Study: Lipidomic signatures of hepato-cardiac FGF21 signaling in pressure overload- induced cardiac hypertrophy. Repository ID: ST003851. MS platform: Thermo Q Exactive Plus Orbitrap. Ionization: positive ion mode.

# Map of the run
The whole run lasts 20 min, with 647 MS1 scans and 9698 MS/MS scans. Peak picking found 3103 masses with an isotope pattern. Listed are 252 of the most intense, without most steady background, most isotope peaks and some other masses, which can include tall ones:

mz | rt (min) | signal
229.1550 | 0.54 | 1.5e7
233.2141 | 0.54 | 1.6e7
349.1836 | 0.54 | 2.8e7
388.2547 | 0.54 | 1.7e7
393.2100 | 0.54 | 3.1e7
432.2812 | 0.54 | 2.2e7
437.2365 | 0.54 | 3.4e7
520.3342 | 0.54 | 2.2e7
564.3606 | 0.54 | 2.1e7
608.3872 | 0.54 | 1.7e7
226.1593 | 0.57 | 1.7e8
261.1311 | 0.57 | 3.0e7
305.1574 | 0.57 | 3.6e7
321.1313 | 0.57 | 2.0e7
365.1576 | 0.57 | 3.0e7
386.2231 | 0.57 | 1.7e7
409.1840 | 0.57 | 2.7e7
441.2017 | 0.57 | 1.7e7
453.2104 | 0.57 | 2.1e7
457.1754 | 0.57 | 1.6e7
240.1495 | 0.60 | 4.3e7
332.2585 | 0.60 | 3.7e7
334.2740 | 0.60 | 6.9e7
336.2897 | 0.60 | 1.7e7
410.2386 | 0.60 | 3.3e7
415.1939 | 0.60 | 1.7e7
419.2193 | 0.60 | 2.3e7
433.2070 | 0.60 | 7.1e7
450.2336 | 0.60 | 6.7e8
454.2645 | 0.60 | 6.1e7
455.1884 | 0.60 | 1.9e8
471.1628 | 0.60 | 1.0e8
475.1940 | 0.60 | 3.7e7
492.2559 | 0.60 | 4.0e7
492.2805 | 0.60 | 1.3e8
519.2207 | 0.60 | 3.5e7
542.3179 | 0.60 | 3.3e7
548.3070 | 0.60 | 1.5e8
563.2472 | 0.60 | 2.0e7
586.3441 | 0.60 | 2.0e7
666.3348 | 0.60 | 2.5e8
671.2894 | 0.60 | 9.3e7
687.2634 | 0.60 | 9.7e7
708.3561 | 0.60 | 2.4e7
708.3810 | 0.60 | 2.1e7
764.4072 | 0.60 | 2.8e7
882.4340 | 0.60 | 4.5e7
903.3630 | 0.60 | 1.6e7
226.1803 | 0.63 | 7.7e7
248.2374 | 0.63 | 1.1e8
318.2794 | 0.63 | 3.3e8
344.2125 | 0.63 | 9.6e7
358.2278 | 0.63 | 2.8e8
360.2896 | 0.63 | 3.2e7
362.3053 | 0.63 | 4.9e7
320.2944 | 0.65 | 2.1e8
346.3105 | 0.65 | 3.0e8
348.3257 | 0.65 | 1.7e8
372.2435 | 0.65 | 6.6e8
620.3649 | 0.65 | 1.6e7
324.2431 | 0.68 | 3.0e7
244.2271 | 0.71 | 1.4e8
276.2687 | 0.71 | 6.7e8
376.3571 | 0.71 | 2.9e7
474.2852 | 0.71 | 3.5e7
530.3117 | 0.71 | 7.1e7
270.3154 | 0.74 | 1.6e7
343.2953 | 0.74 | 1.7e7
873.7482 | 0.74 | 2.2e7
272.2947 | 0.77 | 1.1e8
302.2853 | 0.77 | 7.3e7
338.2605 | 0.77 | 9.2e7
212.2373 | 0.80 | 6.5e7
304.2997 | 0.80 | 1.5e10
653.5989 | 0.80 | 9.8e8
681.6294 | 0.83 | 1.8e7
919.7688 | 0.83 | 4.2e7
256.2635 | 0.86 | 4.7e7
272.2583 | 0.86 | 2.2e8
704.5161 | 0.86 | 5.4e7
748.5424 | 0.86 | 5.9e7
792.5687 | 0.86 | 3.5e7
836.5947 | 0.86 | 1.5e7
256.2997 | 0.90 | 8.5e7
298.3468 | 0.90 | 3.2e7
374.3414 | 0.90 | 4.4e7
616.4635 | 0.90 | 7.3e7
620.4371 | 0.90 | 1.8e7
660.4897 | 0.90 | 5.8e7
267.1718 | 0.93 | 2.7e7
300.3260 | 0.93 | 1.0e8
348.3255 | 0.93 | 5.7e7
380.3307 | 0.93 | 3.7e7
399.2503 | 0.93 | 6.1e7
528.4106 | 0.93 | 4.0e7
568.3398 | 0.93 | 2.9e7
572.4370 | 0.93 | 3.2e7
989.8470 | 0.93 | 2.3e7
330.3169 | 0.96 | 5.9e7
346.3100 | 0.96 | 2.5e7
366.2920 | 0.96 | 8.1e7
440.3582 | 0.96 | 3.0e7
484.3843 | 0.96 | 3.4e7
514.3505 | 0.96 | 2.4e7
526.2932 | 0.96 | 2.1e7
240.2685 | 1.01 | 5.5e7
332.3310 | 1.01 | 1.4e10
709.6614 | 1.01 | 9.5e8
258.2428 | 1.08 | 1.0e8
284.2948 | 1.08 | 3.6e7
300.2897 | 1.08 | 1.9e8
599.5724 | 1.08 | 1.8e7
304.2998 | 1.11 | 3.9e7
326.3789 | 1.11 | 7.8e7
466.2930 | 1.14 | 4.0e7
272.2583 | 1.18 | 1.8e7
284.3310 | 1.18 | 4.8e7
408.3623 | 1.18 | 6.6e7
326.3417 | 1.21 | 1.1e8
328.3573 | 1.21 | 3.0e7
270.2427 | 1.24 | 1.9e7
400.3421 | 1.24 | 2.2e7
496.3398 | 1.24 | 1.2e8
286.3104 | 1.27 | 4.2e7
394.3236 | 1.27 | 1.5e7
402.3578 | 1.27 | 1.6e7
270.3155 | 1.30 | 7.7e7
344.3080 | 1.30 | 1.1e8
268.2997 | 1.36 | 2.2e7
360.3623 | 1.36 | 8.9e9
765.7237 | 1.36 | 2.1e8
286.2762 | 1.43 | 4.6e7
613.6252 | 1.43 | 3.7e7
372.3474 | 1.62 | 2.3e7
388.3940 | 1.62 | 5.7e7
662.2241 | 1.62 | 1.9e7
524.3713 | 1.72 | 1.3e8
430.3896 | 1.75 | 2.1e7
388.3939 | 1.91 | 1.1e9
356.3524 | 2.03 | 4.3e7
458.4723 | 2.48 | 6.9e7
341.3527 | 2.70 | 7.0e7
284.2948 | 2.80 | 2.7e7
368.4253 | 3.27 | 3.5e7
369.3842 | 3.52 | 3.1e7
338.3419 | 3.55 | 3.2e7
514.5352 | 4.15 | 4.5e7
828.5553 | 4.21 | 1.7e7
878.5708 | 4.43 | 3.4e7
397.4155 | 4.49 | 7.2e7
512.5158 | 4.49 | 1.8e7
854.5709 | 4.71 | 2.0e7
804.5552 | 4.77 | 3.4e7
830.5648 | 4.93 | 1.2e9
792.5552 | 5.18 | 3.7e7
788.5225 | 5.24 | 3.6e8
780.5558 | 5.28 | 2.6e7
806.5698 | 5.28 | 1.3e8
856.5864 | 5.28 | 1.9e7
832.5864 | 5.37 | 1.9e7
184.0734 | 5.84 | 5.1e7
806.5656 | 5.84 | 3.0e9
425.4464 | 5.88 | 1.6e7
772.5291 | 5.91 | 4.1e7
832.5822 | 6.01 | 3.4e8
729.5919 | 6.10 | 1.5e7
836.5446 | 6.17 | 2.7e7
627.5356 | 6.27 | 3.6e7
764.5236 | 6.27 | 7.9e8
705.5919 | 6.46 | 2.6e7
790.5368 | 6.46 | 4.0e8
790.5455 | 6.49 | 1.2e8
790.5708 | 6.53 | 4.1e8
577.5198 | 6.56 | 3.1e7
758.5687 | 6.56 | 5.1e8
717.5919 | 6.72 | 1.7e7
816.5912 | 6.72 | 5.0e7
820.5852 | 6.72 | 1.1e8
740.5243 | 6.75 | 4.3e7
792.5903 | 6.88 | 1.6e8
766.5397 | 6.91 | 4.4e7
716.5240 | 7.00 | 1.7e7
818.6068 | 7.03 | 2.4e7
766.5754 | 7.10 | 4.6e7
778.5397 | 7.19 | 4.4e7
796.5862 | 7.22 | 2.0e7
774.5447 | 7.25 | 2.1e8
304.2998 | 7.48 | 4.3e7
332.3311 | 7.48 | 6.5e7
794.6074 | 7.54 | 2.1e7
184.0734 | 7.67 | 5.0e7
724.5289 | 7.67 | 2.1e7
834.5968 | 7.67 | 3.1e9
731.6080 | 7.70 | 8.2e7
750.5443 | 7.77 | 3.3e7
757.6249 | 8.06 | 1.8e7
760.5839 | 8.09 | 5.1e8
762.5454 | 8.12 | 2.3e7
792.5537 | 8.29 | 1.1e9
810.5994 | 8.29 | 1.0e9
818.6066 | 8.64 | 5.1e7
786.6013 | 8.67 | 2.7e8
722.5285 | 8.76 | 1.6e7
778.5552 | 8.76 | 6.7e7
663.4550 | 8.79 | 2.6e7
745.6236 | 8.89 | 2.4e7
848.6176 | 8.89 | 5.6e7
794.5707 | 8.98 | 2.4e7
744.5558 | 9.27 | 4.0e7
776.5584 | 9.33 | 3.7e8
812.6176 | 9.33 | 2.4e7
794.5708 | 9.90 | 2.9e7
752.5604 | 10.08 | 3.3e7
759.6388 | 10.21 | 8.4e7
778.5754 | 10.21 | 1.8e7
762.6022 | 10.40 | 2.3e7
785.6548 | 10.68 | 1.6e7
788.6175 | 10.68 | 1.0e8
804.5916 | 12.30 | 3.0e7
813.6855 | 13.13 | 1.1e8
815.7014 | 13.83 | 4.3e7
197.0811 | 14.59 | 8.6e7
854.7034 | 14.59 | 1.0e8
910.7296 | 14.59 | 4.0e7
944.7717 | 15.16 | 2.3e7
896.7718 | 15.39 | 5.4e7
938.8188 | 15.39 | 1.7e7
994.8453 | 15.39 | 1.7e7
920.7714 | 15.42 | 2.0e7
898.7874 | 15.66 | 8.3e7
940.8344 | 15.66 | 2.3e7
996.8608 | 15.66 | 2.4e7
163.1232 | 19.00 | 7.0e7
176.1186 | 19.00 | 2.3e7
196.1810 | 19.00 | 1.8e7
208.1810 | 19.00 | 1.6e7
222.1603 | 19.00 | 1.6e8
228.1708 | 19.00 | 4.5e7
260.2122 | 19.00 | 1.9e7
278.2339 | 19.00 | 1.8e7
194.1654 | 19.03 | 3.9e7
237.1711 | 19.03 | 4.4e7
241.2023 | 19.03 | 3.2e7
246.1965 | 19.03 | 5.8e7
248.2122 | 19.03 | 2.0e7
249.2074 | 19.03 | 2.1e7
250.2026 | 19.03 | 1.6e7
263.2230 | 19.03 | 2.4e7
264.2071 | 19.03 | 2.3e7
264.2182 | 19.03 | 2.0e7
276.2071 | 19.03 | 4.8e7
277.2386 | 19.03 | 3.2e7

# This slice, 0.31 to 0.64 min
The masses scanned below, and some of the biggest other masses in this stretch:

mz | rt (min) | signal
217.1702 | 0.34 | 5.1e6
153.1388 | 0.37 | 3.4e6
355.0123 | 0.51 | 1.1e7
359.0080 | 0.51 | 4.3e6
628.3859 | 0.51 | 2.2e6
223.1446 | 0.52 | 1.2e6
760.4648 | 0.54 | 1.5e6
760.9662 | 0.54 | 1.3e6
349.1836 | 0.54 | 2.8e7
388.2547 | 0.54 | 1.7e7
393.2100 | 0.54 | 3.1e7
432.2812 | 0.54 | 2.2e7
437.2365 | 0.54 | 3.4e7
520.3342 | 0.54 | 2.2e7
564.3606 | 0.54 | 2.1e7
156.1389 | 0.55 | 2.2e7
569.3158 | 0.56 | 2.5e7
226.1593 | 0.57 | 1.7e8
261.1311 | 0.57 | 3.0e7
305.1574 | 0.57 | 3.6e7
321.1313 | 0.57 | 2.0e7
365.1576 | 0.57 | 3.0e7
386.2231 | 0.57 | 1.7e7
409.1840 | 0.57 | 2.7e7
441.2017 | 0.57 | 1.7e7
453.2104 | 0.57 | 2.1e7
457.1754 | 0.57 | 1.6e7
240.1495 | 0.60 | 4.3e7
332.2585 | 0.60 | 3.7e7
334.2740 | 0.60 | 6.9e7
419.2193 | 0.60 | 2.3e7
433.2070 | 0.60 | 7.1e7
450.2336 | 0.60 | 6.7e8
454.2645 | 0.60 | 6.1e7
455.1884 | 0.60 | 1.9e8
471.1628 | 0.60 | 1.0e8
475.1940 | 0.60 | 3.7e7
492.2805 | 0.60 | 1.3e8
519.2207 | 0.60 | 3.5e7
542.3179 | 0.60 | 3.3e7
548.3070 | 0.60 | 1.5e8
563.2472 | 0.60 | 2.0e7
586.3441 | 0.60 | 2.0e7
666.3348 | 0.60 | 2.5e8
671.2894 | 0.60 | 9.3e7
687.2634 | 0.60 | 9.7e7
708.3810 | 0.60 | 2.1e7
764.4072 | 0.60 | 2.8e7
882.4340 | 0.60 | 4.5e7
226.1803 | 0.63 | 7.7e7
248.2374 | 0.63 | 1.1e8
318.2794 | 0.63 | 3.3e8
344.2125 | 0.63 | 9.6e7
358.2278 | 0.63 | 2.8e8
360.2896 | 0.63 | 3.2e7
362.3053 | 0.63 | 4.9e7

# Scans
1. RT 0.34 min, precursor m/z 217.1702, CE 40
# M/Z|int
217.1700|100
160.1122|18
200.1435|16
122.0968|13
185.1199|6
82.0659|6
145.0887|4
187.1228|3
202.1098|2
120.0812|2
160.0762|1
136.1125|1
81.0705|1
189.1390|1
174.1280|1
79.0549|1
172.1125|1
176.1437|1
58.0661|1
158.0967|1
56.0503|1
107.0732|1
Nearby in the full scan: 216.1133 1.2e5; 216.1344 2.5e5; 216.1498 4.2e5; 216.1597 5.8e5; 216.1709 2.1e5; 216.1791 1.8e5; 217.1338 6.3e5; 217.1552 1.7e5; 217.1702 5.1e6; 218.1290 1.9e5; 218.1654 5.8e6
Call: C14H21N2+; most likely C14H20N2 as [M+H]+. No structure assigned. Estimated probability 0.86.

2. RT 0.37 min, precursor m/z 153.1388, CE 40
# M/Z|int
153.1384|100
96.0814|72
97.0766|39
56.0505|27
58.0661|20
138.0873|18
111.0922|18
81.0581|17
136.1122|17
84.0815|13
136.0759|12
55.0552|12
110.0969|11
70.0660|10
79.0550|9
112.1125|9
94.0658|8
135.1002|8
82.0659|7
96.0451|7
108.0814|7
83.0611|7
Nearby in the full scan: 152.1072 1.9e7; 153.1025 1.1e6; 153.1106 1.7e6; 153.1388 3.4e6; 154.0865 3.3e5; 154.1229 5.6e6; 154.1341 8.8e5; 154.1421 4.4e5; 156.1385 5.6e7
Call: Ion formula C9H17N2+; adduct and structure open. Estimated probability 1.00.

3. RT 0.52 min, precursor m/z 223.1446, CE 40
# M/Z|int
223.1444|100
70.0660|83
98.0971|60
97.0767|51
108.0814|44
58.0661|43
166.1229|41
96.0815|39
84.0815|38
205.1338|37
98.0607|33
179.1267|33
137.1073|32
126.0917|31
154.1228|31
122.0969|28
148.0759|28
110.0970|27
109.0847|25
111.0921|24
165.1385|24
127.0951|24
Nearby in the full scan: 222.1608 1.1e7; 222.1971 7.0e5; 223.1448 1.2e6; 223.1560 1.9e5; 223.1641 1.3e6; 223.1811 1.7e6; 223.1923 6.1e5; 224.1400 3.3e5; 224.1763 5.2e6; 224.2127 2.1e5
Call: Ion formula C12H19N2O2+; adduct and structure open. This ion alone may not settle the call. Estimated probability 0.94.

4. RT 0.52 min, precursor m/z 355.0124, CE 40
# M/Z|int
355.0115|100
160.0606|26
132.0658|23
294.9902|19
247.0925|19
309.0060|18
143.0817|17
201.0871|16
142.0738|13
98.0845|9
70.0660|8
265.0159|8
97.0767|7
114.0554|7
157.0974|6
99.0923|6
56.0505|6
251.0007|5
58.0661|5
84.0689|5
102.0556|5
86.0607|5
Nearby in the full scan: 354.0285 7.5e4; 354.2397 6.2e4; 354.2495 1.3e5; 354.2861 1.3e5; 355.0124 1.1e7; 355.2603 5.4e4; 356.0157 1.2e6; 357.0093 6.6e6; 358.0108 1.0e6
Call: By mass alone: 143.0817 C6H11N2O2+, 132.0658 C5H10NO3+, 114.0554 C5H8NO2+, 97.0767 C5H9N2+, 70.0660 C4H8N+. Often a marker: 70.0660 (proline immonium); isomers are possible.

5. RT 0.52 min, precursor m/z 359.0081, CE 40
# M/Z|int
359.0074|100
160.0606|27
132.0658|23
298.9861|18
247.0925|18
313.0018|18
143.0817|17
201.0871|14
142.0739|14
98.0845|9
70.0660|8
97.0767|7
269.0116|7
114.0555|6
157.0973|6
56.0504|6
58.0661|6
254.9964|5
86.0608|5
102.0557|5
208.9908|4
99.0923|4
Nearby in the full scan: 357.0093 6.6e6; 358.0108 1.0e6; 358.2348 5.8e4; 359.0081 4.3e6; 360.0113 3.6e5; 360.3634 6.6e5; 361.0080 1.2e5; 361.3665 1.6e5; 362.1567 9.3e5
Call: By mass alone: 143.0817 C6H11N2O2+, 132.0658 C5H10NO3+, 114.0555 C5H8NO2+, 97.0767 C5H9N2+, 70.0660 C4H8N+. Often a marker: 70.0660 (proline immonium); isomers are possible.

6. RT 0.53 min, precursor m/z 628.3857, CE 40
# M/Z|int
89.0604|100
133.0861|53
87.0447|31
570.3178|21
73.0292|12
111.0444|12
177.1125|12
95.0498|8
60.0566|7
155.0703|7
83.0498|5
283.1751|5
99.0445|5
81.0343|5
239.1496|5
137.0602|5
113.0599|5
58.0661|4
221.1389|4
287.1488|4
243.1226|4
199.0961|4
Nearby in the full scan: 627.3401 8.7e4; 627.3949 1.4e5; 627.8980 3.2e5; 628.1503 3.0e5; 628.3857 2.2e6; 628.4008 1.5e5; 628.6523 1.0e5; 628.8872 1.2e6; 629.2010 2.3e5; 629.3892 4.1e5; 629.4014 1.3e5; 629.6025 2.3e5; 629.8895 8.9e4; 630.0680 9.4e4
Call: By mass alone: 95.0498 C6H7O+, 89.0604 C4H9O2+, 87.0447 C4H7O2+, 83.0498 C5H7O+, 73.0292 C3H5O2+. Often a marker: 89.0604 (polyethylene glycol unit); isomers are possible.

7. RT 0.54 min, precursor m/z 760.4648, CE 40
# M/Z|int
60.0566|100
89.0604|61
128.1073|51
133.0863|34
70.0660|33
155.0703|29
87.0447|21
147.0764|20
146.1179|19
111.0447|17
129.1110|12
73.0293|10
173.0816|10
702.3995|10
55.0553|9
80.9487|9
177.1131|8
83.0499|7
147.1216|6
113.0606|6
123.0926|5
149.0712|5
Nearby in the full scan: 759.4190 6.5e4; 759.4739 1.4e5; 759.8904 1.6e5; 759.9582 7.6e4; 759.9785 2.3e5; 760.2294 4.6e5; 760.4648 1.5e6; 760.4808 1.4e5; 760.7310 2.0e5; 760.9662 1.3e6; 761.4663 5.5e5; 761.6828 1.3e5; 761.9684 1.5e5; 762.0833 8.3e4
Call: By mass alone: 147.0764 C5H11N2O3+, 111.0447 C6H7O2+, 89.0604 C4H9O2+, 87.0447 C4H7O2+, 70.0660 C4H8N+. Often a marker: 89.0604 (polyethylene glycol unit), 70.0660 (proline immonium); isomers are possible.

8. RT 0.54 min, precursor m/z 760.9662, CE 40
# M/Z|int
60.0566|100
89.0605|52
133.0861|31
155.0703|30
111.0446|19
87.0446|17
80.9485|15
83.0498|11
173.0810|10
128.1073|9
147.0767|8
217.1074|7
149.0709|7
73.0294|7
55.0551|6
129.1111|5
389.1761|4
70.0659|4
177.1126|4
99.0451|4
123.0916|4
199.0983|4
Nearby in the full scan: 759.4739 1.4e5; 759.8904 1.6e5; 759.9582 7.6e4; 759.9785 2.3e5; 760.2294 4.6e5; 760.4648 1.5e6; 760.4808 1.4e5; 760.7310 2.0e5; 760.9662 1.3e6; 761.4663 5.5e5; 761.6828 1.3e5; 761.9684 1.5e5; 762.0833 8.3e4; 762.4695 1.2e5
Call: By mass alone: 147.0767 C5H11N2O3+, 89.0605 C4H9O2+, 87.0446 C4H7O2+, 83.0498 C5H7O+, 73.0294 C3H5O2+. Often a marker: 89.0605 (polyethylene glycol unit); isomers are possible.

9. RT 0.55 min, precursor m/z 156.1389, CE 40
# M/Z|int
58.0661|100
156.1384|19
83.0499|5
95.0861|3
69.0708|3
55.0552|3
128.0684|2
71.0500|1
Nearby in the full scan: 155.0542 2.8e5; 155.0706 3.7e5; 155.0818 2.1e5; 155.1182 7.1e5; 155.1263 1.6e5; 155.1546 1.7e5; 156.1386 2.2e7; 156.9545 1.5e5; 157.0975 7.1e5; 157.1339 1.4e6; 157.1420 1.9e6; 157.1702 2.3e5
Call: Ion formula C9H18NO+; adduct and structure open. Estimated probability 1.00. Class: Piperidines.

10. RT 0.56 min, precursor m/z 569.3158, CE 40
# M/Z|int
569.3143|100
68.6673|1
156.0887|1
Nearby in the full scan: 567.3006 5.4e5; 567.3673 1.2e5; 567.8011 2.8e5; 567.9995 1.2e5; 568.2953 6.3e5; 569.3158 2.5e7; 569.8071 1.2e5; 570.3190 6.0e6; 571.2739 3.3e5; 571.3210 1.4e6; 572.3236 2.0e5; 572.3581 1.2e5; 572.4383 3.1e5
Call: Ion formula C24H50NaO13+; adduct and structure open. This ion alone may not settle the call.

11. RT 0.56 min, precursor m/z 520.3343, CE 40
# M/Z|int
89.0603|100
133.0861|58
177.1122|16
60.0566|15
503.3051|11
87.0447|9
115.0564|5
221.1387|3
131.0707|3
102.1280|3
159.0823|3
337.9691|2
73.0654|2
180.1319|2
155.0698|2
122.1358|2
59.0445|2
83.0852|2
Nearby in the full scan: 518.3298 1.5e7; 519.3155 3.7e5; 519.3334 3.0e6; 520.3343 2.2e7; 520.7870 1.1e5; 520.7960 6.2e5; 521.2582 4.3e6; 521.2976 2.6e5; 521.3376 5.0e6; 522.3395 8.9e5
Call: Level 3: C22H46O12 | [M+NH4]+ | undecaethylene glycol or isomer | OCCOCCOCCOCCOCCOCCOCCOCCOCCOCCOCCO

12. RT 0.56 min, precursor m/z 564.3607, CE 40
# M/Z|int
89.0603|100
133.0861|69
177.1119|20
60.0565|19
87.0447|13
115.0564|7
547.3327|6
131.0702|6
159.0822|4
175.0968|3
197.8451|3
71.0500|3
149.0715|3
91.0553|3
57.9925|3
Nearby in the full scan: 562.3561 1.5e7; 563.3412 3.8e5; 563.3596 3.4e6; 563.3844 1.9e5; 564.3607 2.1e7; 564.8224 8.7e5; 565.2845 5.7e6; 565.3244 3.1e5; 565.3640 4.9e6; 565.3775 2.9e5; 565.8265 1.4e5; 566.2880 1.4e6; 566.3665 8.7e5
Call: Tentative: dodecaethylene glycol (C24H50O13, [M+NH4]+), OCCOCCOCCOCCOCCOCCOCCOCCOCCOCCOCCOCCO, or a close isomer.

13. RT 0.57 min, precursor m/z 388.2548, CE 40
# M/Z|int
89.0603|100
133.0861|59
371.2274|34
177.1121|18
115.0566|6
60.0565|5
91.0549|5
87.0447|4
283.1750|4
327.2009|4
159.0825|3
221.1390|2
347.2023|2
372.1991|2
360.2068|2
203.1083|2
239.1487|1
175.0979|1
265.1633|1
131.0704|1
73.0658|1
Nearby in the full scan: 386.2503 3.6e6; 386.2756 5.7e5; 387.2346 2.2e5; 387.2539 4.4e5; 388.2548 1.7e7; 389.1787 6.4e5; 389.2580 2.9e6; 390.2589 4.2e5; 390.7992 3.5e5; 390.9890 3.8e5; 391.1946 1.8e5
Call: C16H34O9, seen as [M+NH4]+; assigned to Octaethylene glycol, OCCOCCOCCOCCOCCOCCOCCOCCO. Estimated probability 0.90. Class: Organooxygen compounds.
Possible structures for C16H34O9 [M+NH4]+ (probability): Octaethylene glycol, OCCOCCOCCOCCOCCOCCOCCOCCO, p=90%; other, p=10%

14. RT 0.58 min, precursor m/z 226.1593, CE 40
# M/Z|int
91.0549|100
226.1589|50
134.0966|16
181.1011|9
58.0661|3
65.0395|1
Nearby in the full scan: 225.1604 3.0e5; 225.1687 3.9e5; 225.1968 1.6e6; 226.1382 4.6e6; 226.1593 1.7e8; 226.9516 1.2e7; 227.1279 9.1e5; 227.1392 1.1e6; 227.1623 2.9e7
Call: Ion formula C16H20N+; adduct and structure open. Estimated probability 1.00. Class: Benzene and substituted derivatives.

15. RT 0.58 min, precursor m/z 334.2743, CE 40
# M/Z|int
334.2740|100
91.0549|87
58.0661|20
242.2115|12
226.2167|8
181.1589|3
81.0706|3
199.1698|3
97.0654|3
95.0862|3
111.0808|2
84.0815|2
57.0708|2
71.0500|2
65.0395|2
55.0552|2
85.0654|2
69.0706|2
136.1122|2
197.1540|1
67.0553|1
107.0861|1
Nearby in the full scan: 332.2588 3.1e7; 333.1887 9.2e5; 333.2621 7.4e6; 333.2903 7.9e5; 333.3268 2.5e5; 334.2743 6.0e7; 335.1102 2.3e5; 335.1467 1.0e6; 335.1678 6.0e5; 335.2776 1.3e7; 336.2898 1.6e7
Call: C21H36NO2+; most likely C21H36NO2 as [M]+. No structure assigned. Estimated probability 0.90.
Possible structures for C21H36NO2 [M]+ (probability): C[N+](C)(CCCCCCCCCCCC(=O)O)Cc1ccccc1 (in silico), p=22%; other, p=78%

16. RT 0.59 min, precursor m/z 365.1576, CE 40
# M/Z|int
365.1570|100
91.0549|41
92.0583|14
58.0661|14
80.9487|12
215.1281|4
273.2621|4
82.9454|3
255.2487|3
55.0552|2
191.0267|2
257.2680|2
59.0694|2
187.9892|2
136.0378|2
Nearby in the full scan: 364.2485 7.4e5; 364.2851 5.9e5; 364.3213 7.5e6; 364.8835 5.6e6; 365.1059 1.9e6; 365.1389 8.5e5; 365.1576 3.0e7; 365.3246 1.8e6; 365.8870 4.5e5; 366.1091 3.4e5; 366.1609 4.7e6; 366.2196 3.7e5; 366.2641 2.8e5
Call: Likely heptaethylene glycol, OCCOCCOCCOCCOCCOCCOCCO or a close isomer (C14H30O8, [M+K]+). This ion alone may not settle the call. Estimated probability 0.79.

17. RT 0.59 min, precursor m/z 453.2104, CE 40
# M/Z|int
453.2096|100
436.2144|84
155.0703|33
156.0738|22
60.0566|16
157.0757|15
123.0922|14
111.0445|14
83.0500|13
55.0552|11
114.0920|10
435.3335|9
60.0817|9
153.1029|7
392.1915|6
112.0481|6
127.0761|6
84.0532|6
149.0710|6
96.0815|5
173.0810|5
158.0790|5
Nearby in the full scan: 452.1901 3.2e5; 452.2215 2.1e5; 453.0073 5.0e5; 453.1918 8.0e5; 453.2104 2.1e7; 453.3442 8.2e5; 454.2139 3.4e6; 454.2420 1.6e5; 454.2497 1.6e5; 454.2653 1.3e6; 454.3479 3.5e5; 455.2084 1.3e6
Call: Ion formula C18H38KO10+; adduct and structure open. This ion alone may not settle the call.

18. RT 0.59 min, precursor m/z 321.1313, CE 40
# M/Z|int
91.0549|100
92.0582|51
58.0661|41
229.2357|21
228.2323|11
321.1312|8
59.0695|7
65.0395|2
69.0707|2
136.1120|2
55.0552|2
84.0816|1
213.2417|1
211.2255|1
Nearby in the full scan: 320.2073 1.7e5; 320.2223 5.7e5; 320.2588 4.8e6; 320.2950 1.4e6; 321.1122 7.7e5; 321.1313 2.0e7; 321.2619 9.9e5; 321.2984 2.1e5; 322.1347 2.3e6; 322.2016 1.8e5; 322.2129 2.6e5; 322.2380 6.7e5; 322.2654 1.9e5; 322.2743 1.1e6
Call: Ion formula C12H26KO7+; adduct and structure open. This ion alone may not settle the call.

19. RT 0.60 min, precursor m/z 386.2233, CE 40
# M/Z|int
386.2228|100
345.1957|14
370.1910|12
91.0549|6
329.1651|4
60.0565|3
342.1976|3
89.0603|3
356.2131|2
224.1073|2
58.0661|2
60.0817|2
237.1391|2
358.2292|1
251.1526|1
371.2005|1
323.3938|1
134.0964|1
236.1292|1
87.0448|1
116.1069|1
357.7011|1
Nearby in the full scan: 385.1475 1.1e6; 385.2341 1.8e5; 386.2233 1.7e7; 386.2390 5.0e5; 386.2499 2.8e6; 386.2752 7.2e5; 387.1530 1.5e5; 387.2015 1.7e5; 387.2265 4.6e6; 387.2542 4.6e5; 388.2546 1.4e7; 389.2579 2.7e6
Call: Precursor loses CO to 358.2292, CH2O to 356.2131. By mass alone: 91.0549 C7H7+, 89.0603 C4H9O2+, 87.0448 C4H7O2+, 60.0817 C3H10N+, 58.0661 C3H8N+. Often a marker: 91.0549 (benzyl or tropylium), 89.0603 (polyethylene glycol unit); isomers are possible.

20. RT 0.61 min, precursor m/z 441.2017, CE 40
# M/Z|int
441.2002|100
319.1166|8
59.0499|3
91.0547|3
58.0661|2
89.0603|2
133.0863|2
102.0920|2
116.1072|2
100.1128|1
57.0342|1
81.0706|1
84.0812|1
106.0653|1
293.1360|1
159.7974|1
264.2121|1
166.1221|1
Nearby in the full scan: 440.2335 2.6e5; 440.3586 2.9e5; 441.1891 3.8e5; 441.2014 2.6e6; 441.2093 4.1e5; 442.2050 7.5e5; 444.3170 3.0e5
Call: By mass alone: 102.0920 C5H12NO+, 91.0547 C7H7+, 89.0603 C4H9O2+, 59.0499 C3H7O+, 58.0661 C3H8N+. Often a marker: 91.0547 (benzyl or tropylium), 89.0603 (polyethylene glycol unit); isomers are possible.

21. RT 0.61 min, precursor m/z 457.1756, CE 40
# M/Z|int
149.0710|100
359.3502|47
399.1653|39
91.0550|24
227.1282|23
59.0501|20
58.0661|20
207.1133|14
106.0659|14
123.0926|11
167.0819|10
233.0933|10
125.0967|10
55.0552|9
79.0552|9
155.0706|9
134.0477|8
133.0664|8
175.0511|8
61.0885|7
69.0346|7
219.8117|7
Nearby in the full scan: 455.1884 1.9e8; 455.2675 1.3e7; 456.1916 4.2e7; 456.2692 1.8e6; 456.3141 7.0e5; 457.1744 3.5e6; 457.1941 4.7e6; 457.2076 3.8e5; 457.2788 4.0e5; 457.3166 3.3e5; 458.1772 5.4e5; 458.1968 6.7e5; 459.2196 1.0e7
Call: Tentatively Cc1ccc(NC(=O)NC(C)c2ccccn2)cc1NC(=O)NC(C)c1ccccn1 or a related isomer (C23H26N6O2, [M+K]+). Estimated probability 0.50. Class: Benzene and substituted derivatives. This ion alone may not settle the call. The spectrum may be mixed.

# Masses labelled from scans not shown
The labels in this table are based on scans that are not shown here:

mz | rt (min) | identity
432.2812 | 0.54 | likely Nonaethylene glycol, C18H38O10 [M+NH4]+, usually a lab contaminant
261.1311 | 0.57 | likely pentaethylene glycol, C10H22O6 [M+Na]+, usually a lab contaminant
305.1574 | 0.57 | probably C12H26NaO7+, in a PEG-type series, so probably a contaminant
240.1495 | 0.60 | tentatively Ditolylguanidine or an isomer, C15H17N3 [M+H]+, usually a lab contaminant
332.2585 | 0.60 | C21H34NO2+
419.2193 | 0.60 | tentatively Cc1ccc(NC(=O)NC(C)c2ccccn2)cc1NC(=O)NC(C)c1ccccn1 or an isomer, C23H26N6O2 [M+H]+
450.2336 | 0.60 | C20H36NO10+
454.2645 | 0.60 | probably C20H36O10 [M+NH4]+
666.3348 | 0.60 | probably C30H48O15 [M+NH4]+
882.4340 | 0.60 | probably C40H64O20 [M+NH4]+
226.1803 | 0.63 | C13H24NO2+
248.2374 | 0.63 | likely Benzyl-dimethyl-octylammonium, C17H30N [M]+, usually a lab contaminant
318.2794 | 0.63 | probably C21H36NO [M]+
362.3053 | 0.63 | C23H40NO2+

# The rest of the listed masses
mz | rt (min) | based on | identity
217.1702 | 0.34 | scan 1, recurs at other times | probably C14H20N2 [M+H]+ (perhaps background, or a peak's tail)
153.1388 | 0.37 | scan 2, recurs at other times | C9H17N2+ (perhaps background, or a peak's tail)
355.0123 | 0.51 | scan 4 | not assigned
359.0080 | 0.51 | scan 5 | not assigned
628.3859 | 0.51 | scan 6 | not assigned
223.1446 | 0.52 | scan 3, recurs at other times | probably C12H19N2O2+ (perhaps background, or a peak's tail)
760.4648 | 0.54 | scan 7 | not assigned
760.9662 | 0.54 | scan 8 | not assigned
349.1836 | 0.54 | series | likely an ethoxylated polymer, one of a series 44.026 Da apart in neutral mass
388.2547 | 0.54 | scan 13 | Octaethylene glycol, C16H34O9 [M+NH4]+, usually a lab contaminant
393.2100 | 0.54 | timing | probably [M+Na]+ of the molecule that gives 388.2547 (Octaethylene glycol), usually a lab contaminant
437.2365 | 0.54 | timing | probably [M+Na]+ of the molecule that gives 432.2812 (likely Nonaethylene glycol), usually a lab contaminant
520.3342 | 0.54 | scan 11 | tentatively undecaethylene glycol or an isomer, C22H46O12 [M+NH4]+, usually a lab contaminant
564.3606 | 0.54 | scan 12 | tentatively dodecaethylene glycol or an isomer, C24H50O13 [M+NH4]+, usually a lab contaminant
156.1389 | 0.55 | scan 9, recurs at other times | C9H18NO+ (perhaps background, or a peak's tail)
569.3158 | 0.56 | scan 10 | probably C24H50NaO13+
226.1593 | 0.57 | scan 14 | C16H20N+
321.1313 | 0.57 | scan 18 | probably C12H26KO7+, in a PEG-type series, so probably a contaminant
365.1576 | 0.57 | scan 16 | likely heptaethylene glycol or an isomer, C14H30O8 [M+K]+, usually a lab contaminant
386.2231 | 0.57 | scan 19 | not assigned
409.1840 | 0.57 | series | likely an ethoxylated polymer, one of a series 44.026 Da apart in neutral mass
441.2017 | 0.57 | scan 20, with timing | probably [M+Na]+ of the molecule that gives 457.1754 (C23H26N6O2)
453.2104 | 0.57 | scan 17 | probably C18H38KO10+, in a PEG-type series, so probably a contaminant
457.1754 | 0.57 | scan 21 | tentatively Cc1ccc(NC(=O)NC(C)c2ccccn2)cc1NC(=O)NC(C)c1ccccn1 or an isomer, C23H26N6O2 [M+K]+ (the spectrum may be mixed)
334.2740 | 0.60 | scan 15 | probably C21H36NO2 [M]+
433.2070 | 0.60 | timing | probably [M+H]+ of the molecule that gives 450.2336 (C20H32O10)
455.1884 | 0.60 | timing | probably [M+Na]+ of the molecule that gives 450.2336 (C20H32O10)
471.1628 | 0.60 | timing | probably [M+K]+ of the molecule that gives 450.2336 (C20H32O10)
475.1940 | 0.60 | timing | probably [M+K]+ of the molecule that gives 454.2645 (C20H36O10)
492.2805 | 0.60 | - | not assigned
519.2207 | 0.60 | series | likely an ethoxylated polymer, one of a series 44.026 Da apart in neutral mass
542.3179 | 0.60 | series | likely an ethoxylated polymer, one of a series 44.026 Da apart in neutral mass
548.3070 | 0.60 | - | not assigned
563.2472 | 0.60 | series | likely an ethoxylated polymer, one of a series 44.026 Da apart in neutral mass
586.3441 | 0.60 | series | likely an ethoxylated polymer, one of a series 44.026 Da apart in neutral mass
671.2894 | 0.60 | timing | probably [M+Na]+ of the molecule that gives 666.3348 (C30H48O15)
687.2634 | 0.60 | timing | probably [M+K]+ of the molecule that gives 666.3348 (C30H48O15)
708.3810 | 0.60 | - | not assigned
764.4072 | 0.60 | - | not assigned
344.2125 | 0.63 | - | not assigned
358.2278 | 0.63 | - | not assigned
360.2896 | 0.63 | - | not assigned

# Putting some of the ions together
- At 0.54 min, 2 masses probably come from one molecule, Octaethylene glycol (C16H34O9), usually a lab contaminant: 388.2547 [M+NH4]+ and 393.2100 [M+Na]+.
- At 0.54 min, 2 masses probably come from one molecule, likely Nonaethylene glycol (C18H38O10), usually a lab contaminant: 432.2812 [M+NH4]+ and 437.2365 [M+Na]+.
- At 0.57 min, 2 masses probably come from one molecule, tentatively Cc1ccc(NC(=O)NC(C)c2ccccn2)cc1NC(=O)NC(C)c1ccccn1 or an isomer (C23H26N6O2): 457.1754 [M+K]+ and 441.2017 [M+Na]+.
- At 0.60 min, 3 masses probably come from one molecule, C30H48O15: 666.3348 [M+NH4]+, 671.2894 [M+Na]+ and 687.2634 [M+K]+.
- At 0.60 min, 2 masses probably come from one molecule, C20H36O10: 454.2645 [M+NH4]+ and 475.1940 [M+K]+.
- At 0.60 min, 4 masses probably come from one molecule, C20H32O10: 450.2336 [M+NH4]+, 433.2070 [M+H]+, 455.1884 [M+Na]+ and 471.1628 [M+K]+.